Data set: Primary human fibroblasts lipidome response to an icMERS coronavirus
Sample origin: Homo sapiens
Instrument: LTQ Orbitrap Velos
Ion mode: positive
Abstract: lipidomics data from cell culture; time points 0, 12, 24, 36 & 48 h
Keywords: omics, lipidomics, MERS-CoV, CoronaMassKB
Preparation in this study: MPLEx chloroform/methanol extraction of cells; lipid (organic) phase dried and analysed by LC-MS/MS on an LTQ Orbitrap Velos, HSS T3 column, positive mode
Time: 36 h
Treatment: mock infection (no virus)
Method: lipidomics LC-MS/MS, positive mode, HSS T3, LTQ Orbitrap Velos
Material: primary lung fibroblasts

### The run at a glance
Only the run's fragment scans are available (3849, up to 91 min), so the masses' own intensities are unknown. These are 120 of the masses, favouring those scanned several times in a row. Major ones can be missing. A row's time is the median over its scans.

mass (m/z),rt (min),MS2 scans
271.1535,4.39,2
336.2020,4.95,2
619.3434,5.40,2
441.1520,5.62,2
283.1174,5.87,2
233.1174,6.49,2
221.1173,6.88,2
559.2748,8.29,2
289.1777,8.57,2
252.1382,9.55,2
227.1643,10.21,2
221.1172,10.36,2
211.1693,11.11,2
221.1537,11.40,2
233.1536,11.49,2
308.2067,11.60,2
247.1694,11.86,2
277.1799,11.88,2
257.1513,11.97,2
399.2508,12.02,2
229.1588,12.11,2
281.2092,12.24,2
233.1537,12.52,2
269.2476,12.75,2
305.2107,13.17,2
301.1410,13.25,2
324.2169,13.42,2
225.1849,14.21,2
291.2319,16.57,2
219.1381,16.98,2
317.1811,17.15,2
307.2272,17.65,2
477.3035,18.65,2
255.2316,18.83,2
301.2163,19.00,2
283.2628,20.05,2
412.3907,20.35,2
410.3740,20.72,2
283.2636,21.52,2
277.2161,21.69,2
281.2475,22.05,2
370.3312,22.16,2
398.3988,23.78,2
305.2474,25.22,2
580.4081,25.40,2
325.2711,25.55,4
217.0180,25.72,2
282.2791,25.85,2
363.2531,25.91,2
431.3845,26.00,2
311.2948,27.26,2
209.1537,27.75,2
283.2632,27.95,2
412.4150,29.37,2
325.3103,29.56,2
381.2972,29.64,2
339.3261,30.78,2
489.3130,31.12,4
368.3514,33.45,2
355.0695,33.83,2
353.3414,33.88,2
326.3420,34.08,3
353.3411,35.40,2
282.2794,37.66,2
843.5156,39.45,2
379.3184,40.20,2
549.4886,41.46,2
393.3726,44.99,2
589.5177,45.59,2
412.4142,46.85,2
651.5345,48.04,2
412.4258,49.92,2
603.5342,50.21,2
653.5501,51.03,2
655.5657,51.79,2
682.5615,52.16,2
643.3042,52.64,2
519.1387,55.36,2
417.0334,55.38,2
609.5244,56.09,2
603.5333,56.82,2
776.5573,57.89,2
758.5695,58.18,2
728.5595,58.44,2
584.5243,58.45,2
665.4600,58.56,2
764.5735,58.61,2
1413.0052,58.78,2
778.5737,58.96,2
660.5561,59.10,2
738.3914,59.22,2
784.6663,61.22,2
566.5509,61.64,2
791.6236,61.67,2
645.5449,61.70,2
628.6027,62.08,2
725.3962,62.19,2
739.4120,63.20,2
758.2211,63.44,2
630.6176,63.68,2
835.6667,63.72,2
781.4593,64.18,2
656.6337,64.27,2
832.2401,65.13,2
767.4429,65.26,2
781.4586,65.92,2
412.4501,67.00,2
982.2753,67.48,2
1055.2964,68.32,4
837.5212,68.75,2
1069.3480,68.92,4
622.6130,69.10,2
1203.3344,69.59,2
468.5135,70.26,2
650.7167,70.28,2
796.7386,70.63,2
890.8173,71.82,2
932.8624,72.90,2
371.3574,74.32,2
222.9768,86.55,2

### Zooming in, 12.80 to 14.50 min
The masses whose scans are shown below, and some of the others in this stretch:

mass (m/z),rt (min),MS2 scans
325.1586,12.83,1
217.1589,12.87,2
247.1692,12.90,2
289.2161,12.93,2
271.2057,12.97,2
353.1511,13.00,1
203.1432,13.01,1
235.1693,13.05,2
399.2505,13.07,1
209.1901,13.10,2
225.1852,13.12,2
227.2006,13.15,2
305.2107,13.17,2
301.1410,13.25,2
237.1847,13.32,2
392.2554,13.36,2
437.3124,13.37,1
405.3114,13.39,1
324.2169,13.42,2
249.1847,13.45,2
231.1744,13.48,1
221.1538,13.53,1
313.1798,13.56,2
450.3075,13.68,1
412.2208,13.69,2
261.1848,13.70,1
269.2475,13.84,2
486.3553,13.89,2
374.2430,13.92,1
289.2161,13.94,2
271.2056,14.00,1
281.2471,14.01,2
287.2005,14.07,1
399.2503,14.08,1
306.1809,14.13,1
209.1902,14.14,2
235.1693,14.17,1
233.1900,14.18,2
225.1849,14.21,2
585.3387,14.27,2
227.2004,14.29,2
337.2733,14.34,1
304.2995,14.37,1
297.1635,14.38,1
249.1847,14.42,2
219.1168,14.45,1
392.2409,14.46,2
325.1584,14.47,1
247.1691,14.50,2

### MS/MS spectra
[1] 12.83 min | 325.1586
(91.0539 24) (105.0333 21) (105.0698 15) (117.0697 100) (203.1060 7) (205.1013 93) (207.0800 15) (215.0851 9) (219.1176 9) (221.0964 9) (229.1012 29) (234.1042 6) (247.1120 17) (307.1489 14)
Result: Ion formula C24H21O+; adduct and structure open.

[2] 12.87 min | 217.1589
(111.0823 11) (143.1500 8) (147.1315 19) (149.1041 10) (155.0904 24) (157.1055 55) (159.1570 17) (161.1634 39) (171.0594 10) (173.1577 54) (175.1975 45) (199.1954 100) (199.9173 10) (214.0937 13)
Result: Ion formula C15H21O+; adduct and structure open. This scan alone may not settle the call. Some main peaks are unassigned, so the spectrum may be mixed.

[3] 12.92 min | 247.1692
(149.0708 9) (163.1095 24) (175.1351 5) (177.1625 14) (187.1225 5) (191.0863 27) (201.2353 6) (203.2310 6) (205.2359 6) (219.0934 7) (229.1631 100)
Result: Ion formula C16H23O2+; adduct and structure open. This scan alone may not settle the call. Some main peaks are unassigned, so the spectrum may be mixed.

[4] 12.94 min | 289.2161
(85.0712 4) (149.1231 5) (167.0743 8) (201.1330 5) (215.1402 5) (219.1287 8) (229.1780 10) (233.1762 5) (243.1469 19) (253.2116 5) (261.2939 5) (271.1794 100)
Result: Ion formula C19H29O2+; adduct and structure open. This scan alone may not settle the call. Some main peaks are unassigned, so the spectrum may be mixed.

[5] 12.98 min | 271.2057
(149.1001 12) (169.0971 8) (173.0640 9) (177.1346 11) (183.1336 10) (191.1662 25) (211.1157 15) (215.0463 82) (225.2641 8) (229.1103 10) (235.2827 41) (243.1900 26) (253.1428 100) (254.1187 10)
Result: Ion formula C19H27O+; adduct and structure open. This scan alone may not settle the call. Some main peaks are unassigned, so the spectrum may be mixed.

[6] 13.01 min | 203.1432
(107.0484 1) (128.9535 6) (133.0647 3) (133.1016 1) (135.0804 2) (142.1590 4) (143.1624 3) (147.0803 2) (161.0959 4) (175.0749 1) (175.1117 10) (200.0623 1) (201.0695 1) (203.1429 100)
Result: Best ion formula, uncertain: C14H19O+.

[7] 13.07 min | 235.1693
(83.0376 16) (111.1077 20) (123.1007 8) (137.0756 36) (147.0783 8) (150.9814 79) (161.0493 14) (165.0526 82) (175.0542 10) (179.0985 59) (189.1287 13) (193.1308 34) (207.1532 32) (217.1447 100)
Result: Ion formula C15H23O2+; adduct and structure open. This scan alone may not settle the call. Some main peaks are unassigned, so the spectrum may be mixed.

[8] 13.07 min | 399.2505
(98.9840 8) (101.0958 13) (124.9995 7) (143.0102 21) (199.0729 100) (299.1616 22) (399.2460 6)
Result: Level 2: Tri(butoxyethyl)phosphate | C18H39O7P | [M+H]+ | CCCCOCCOP(=O)(OCCOCCCC)OCCOCCCC. Belongs to Organic phosphoric acids and derivatives.

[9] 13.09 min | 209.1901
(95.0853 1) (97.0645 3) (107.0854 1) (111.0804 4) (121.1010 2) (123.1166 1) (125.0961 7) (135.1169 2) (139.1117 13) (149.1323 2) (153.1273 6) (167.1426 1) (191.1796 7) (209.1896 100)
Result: Ion formula C14H25O+; adduct and structure open.

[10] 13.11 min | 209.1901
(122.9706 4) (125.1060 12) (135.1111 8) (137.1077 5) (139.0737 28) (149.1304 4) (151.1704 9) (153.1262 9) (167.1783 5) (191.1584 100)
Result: Ion formula C14H25O+; adduct and structure open. This scan alone may not settle the call. Some main peaks are unassigned, so the spectrum may be mixed.

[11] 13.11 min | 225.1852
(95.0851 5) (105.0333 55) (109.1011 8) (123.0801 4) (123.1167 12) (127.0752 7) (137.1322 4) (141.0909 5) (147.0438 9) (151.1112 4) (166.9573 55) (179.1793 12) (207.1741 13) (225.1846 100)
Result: Ion C14H25O2+, likely [M+H]+ of C14H24O2; structure open.

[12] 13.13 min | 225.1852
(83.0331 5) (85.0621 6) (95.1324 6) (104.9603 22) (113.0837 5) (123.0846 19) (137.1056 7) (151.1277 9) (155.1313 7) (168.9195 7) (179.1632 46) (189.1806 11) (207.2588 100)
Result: Ion formula C14H25O2+; adduct and structure open. This scan alone may not settle the call. Some main peaks are unassigned, so the spectrum may be mixed.

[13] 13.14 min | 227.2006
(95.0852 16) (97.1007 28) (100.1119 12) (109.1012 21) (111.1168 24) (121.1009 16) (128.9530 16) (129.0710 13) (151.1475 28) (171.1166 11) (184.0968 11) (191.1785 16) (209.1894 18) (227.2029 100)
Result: Neutral losses: H2O to 209.1894, 2 H2O to 191.1785. Fragments with one fitting formula: 151.1475 C11H19+, 111.1168 C8H15+, 109.1012 C8H13+, 97.1007 C7H13+, 95.0852 C7H11+.

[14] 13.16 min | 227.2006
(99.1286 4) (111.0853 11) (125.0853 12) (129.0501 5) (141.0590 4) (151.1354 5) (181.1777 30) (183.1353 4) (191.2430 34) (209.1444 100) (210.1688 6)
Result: Ion formula C14H27O2+; adduct and structure open. This scan alone may not settle the call. Some main peaks are unassigned, so the spectrum may be mixed.

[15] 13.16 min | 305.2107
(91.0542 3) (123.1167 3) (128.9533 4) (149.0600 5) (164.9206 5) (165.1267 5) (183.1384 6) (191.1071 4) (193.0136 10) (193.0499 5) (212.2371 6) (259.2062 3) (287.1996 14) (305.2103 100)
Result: Ion C19H29O3+, likely [M+H]+ of C19H28O3; structure open.
Ranked candidates for C19H28O3 [M+H]+:
- 11-Ketoandrosterone, CC12CC(=O)C3C(CCC4CC(O)CCC43C)C1CCC2=O, p=0.20
- CC(=O)C1=C(O)CC2C1(C)CCC1C(C)(C)C(=O)CCC12C, p=0.08
- not listed, p=0.72

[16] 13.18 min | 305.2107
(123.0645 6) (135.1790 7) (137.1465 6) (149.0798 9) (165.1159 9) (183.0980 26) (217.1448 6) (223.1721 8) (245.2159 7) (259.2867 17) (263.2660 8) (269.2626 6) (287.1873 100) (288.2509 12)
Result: Ion formula C19H29O3+; adduct and structure open. This scan alone may not settle the call. Some main peaks are unassigned, so the spectrum may be mixed.

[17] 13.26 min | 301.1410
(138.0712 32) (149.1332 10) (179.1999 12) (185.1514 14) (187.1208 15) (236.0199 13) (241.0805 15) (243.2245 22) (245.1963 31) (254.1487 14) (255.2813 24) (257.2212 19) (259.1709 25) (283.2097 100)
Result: Best ion formula, uncertain: C16H22NaO4+. Some main peaks are unassigned, so the spectrum may be mixed.

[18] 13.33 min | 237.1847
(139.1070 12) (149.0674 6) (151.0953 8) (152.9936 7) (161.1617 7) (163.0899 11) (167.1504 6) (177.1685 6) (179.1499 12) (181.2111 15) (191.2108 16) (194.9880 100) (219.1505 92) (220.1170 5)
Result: Best ion formula, uncertain: C15H25O2+. This scan alone may not settle the call. Some main peaks are unassigned, so the spectrum may be mixed.

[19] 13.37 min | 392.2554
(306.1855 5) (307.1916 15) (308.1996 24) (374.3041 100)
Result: Best ion formula, uncertain: C21H34N3O4+. This scan alone may not settle the call. Some main peaks are unassigned, so the spectrum may be mixed.

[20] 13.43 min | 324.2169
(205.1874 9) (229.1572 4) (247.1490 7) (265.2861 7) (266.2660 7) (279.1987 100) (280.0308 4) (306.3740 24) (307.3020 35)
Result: Best ion formula, uncertain: C18H30NO4+. Some main peaks are unassigned, so the spectrum may be mixed.

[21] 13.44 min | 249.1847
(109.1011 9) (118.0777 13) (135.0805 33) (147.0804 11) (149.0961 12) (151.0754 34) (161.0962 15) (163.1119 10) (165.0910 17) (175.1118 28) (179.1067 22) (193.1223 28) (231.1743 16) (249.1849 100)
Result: Ion C16H25O2+, likely [M+H]+ of C16H24O2; structure open.

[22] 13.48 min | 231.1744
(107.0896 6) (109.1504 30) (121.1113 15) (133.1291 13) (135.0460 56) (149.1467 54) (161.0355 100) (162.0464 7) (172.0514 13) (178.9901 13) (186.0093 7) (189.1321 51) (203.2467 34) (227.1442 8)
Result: Ion formula C16H23O+; adduct and structure open. This scan alone may not settle the call. Some main peaks are unassigned, so the spectrum may be mixed.

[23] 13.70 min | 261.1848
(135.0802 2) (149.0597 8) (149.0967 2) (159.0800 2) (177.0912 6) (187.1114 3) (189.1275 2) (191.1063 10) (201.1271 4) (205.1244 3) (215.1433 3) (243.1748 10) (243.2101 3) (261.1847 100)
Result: Ion formula C17H25O2+; adduct and structure open.

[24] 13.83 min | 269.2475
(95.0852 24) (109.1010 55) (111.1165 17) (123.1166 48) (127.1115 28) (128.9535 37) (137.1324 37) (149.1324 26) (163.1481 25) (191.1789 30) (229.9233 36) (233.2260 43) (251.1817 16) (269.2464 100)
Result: Ion C17H33O2+, likely [M+H]+ of C17H32O2; structure open.

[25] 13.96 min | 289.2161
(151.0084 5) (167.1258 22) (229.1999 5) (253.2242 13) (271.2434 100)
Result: Ion formula C19H29O2+; adduct and structure open. This scan alone may not settle the call. Some main peaks are unassigned, so the spectrum may be mixed.

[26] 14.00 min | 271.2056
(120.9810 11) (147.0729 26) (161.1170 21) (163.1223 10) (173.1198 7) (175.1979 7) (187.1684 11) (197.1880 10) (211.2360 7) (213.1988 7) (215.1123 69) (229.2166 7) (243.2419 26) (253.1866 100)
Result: Ion formula C19H27O+; adduct and structure open. Another ion of the same compound would help confirm this. Some main peaks are unassigned, so the spectrum may be mixed.

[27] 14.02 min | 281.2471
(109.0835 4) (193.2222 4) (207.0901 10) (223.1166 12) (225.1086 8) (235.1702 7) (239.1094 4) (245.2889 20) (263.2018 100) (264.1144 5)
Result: Best ion formula, uncertain: C18H33O2+. Some main peaks are unassigned, so the spectrum may be mixed.

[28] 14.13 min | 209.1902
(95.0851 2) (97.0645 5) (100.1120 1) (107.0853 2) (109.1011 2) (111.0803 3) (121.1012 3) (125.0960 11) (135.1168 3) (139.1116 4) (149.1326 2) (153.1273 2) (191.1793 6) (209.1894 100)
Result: Ion formula C14H25O+; adduct and structure open.

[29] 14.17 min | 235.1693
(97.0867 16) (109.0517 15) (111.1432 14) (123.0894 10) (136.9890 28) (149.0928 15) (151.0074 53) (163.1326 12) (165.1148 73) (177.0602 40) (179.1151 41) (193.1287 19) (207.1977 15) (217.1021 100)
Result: Ion formula C15H23O2+; adduct and structure open. This scan alone may not settle the call. Some main peaks are unassigned, so the spectrum may be mixed.

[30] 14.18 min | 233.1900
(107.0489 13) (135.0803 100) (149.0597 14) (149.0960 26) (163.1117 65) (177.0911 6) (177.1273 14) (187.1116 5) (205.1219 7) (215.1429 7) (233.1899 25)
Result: Ion formula C16H25O+; adduct and structure open.
Ranked candidates for C16H24O [M+H]+:
- 6-ethoxy-1,1,4,4-tetramethyl-2,3-dihydronaphthalene, CCOc1ccc2c(c1)C(C)(C)CCC2(C)C, p=0.06
- 3-ethyl-5,5,8,8-tetramethyl-6,7-dihydronaphthalen-2-ol, CCc1cc2c(cc1O)C(C)(C)CCC2(C)C, p=0.05
- not listed, p=0.89

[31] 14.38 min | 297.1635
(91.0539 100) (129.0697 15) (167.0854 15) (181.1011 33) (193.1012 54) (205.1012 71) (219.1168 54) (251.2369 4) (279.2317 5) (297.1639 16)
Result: Ion formula C23H21+; adduct and structure open.

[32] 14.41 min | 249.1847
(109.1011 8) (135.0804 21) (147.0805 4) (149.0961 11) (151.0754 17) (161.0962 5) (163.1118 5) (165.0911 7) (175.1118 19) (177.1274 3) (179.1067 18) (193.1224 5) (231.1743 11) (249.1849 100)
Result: Ion C16H25O2+, likely [M+H]+ of C16H24O2; structure open.

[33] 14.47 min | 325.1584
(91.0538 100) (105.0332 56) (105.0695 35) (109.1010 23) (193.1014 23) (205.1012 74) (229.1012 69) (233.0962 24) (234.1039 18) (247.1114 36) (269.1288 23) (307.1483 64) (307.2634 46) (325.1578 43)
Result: Best ion formula, uncertain: C24H21O+.

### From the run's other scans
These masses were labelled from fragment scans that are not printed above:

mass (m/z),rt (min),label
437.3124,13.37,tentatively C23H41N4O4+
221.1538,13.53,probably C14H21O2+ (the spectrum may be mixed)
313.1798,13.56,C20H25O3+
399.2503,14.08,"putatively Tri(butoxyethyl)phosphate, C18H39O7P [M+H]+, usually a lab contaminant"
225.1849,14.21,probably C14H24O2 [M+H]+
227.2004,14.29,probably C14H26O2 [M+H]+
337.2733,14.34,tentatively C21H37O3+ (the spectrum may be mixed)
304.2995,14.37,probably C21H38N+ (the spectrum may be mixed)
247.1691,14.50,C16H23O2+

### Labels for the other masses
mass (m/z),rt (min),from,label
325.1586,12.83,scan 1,C24H21O+
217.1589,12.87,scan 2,probably C15H21O+ (the spectrum may be mixed)
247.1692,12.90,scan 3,probably C16H23O2+ (the spectrum may be mixed)
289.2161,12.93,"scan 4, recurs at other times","probably C19H29O2+ (the spectrum may be mixed) (perhaps background, or a peak's tail)"
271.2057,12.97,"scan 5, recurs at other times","probably C19H27O+ (the spectrum may be mixed) (perhaps background, or a peak's tail)"
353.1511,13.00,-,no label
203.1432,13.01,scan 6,tentatively C14H19O+
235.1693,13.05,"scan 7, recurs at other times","probably C15H23O2+ (the spectrum may be mixed) (perhaps background, or a peak's tail)"
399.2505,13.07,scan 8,"putatively Tri(butoxyethyl)phosphate, C18H39O7P [M+H]+, usually a lab contaminant"
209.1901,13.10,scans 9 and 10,C14H25O+
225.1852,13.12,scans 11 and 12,probably C14H24O2 [M+H]+
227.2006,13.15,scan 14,probably C14H27O2+ (the spectrum may be mixed)
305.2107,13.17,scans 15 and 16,probably C19H28O3 [M+H]+
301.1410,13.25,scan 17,tentatively C16H22NaO4+ (the spectrum may be mixed)
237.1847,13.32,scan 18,tentatively C15H25O2+ (the spectrum may be mixed)
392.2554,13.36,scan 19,tentatively C21H34N3O4+ (the spectrum may be mixed)
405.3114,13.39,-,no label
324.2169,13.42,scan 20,tentatively C18H30NO4+ (the spectrum may be mixed)
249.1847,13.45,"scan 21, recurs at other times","probably C16H24O2 [M+H]+ (perhaps background, or a peak's tail)"
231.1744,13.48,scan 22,probably C16H23O+ (the spectrum may be mixed)
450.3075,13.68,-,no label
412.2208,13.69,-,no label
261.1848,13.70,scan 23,C17H25O2+
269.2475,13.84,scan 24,probably C17H32O2 [M+H]+
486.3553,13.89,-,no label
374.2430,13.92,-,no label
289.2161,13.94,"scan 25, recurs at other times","probably C19H29O2+ (the spectrum may be mixed) (perhaps background, or a peak's tail)"
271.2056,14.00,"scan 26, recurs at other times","probably C19H27O+ (the spectrum may be mixed) (perhaps background, or a peak's tail)"
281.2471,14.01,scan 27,tentatively C18H33O2+ (the spectrum may be mixed)
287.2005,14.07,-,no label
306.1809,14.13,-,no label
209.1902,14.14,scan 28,C14H25O+
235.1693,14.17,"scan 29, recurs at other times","probably C15H23O2+ (the spectrum may be mixed) (perhaps background, or a peak's tail)"
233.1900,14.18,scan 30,C16H25O+
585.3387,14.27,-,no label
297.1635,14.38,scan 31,C23H21+
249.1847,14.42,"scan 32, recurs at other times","probably C16H24O2 [M+H]+ (perhaps background, or a peak's tail)"
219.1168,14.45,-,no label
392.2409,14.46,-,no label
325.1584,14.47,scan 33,tentatively C24H21O+